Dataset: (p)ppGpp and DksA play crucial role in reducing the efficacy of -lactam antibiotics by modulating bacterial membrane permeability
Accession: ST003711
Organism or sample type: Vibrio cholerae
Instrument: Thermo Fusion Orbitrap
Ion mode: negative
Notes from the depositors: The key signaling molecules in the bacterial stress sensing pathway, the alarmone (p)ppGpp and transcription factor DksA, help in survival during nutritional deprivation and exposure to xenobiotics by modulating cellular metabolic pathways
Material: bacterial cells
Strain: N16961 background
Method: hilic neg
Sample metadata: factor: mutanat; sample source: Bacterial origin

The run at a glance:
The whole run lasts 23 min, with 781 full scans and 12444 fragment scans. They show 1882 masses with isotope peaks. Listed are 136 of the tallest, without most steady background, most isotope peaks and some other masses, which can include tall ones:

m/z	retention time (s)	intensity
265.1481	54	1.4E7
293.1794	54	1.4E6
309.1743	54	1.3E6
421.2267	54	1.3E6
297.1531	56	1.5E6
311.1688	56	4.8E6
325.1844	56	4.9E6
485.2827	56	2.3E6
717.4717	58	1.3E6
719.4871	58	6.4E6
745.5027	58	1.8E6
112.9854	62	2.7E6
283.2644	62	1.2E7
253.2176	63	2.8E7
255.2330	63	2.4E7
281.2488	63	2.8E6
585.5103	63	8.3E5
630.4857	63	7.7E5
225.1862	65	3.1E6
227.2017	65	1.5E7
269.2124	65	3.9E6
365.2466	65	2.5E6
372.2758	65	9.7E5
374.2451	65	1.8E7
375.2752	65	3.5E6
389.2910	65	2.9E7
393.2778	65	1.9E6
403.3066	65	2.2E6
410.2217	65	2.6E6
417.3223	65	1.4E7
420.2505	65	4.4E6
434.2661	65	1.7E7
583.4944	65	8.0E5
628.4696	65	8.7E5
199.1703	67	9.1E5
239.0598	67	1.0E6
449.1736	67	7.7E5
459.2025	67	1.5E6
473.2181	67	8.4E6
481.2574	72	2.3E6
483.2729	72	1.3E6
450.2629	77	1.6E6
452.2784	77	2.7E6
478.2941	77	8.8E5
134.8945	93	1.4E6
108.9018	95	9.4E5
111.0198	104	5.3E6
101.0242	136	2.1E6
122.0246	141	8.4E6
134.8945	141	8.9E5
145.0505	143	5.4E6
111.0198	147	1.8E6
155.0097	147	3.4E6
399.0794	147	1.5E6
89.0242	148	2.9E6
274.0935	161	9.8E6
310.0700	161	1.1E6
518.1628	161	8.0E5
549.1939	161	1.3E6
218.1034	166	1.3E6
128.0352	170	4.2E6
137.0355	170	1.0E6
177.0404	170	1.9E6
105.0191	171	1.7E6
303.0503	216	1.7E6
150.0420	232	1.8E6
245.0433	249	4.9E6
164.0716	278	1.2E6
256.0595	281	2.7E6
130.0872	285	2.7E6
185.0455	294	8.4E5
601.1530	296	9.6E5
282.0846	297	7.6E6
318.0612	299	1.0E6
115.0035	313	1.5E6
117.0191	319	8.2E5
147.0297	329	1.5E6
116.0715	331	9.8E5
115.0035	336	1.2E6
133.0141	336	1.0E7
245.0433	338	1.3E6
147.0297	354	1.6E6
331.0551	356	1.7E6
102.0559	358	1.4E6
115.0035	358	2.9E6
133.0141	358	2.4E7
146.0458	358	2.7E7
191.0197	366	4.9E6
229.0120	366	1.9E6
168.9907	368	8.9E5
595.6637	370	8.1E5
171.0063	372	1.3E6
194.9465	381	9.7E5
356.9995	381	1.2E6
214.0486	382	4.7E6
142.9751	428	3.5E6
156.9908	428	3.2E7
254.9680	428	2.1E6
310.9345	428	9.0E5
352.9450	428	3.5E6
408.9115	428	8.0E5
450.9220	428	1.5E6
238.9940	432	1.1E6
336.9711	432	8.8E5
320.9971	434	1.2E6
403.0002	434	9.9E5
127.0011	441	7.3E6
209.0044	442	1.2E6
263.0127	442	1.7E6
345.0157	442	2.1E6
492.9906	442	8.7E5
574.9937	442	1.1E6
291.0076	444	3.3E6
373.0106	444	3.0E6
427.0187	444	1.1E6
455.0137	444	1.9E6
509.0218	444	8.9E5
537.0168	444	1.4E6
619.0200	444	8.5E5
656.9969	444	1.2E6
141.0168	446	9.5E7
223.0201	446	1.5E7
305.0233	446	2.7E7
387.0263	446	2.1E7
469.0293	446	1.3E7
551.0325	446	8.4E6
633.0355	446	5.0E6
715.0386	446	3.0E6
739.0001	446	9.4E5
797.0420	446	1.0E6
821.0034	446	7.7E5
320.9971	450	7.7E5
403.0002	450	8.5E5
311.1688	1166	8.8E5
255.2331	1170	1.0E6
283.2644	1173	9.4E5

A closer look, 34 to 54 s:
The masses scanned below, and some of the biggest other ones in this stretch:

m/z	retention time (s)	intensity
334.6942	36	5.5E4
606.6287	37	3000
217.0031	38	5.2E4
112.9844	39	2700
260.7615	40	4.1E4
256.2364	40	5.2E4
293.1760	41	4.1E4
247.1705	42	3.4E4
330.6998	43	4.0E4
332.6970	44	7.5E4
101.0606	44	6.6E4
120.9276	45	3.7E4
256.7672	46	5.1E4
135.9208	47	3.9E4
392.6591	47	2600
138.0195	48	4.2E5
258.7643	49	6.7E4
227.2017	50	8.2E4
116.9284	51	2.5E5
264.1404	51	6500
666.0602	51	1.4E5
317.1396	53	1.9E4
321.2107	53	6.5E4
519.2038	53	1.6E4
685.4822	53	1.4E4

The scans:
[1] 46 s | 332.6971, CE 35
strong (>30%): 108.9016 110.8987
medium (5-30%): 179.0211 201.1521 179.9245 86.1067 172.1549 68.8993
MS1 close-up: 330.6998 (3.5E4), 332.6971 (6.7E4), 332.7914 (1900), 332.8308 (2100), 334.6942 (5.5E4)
Reads as inorganic or metal-containing ion.

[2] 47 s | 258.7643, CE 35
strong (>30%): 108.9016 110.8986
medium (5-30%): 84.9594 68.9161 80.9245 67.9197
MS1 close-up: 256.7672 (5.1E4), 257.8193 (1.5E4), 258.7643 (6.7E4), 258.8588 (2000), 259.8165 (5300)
Reads as inorganic or metal-containing ion.

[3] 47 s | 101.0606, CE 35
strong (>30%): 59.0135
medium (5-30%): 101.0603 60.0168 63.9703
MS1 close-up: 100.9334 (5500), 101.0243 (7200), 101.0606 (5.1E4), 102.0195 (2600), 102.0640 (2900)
Best ion formula, uncertain: C5H9O2-.
Peak assignments:
59.0135 C2H3O2-
101.0603 precursor

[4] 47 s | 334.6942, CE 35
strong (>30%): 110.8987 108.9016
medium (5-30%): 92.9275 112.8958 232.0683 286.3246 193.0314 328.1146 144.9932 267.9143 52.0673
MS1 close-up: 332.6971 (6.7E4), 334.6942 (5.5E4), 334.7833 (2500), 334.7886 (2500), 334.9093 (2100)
Reads as inorganic or metal-containing ion.

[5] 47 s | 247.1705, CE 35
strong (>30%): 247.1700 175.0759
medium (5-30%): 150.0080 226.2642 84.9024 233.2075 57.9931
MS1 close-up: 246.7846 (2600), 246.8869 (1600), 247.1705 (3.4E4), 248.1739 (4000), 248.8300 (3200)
The ion is C16H23O2-. This scan alone may not settle the call.

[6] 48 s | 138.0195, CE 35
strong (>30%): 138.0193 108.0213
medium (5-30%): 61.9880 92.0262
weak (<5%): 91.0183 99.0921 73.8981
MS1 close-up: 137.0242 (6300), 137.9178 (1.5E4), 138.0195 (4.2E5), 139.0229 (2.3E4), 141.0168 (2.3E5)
C6H4NO3-; most likely C6H5NO3 as [M-H]-. No structure assigned.

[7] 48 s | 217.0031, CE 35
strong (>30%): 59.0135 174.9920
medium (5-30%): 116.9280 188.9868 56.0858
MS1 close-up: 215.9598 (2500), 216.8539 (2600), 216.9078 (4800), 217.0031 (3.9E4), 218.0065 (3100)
Neutral losses: C2H2O to 174.9920. Tentative formulas, best first: C4H11O6P2-, score 0.10.

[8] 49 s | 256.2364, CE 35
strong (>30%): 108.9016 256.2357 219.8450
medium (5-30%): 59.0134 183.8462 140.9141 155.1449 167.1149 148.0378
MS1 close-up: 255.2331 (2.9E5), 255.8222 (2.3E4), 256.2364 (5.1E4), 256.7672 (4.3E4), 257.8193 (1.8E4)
The ion is C16H31O2-. The selected precursor is its M+1 isotope peak. The spectrum may be mixed.

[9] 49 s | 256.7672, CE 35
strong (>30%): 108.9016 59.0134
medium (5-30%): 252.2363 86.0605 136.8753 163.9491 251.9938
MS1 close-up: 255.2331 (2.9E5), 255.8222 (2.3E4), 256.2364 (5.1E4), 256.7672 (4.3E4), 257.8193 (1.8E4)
Reads as inorganic or metal-containing ion. This scan alone may not settle the call. The spectrum may be mixed.

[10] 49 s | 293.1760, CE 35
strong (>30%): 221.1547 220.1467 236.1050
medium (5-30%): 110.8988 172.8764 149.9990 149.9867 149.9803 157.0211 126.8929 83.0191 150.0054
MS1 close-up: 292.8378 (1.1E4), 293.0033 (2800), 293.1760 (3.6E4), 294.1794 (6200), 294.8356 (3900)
The ion is C17H25O4-. This scan alone may not settle the call.
Peak assignments:
220.1467 C14H20O2-•
221.1547 C14H21O2-
236.1050 C13H16O4-•

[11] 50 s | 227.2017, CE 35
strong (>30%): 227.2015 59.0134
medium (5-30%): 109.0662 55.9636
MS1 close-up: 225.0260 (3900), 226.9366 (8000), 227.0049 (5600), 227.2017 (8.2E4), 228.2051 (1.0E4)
C14H27O2-; most likely C14H28O2 as [M-H]-. No structure assigned.
Peak assignments:
59.0134 C2H3O2-
109.0662 C7H9O-
227.2015 precursor
Possible structures for C14H28O2 [M-H]- (probability):
Dodecyl acetate, CCCCCCCCCCCCOC(C)=O: 0.25
none of these: 0.75

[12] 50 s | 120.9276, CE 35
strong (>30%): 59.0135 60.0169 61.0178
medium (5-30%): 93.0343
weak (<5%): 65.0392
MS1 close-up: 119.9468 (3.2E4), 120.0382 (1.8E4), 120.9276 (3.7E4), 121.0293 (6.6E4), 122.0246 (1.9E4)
No annotation. The spectrum may be mixed.

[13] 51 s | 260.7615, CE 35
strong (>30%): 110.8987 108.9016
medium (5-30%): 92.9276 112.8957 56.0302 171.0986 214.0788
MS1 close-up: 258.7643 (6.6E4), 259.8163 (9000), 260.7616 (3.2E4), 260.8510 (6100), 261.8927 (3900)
Reads as inorganic or metal-containing ion. This scan alone may not settle the call.

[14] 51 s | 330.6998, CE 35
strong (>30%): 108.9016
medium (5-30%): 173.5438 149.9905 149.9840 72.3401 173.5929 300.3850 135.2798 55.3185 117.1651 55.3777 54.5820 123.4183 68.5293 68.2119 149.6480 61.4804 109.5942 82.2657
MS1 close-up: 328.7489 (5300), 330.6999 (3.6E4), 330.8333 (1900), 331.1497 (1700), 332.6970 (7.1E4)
Reads as inorganic or metal-containing ion.

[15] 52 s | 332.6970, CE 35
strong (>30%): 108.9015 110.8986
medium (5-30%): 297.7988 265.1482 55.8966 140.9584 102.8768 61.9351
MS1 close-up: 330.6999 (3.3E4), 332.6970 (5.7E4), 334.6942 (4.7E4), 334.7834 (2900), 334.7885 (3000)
Reads as inorganic or metal-containing ion.

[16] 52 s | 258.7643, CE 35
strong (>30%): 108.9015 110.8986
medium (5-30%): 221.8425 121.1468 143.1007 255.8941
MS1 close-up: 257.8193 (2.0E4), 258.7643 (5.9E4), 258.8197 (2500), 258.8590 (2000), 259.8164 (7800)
Reads as inorganic or metal-containing ion.

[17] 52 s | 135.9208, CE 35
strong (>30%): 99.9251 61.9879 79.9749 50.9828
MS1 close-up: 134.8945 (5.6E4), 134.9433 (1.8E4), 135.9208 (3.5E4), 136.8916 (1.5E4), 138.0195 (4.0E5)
Reads as inorganic or metal-containing ion.

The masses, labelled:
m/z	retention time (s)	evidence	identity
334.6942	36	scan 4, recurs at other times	probably an inorganic or metal-containing ion (perhaps background, or a peak's tail)
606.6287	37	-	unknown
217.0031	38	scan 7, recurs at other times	unknown (perhaps background, or a peak's tail)
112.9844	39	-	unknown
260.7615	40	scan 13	probably an inorganic or metal-containing ion
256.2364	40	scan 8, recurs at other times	perhaps an isotope peak of C16H31O2- (perhaps background, or a peak's tail)
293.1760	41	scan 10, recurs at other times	probably C17H25O4- (perhaps background, or a peak's tail)
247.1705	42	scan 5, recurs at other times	probably C16H23O2- (perhaps background, or a peak's tail)
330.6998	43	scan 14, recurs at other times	probably an inorganic or metal-containing ion (perhaps background, or a peak's tail)
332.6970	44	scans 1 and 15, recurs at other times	probably an inorganic or metal-containing ion (perhaps background, or a peak's tail)
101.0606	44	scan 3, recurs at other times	tentatively C5H9O2- (perhaps background, or a peak's tail)
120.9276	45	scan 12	unknown
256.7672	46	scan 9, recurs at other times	probably an inorganic or metal-containing ion (perhaps background, or a peak's tail)
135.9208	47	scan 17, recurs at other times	probably an inorganic or metal-containing ion (perhaps background, or a peak's tail)
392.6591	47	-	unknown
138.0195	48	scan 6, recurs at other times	probably C6H5NO3 [M-H]- (perhaps background, or a peak's tail)
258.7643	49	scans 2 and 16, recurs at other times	probably an inorganic or metal-containing ion (perhaps background, or a peak's tail)
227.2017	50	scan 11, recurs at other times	probably C14H28O2 [M-H]- (perhaps background, or a peak's tail)
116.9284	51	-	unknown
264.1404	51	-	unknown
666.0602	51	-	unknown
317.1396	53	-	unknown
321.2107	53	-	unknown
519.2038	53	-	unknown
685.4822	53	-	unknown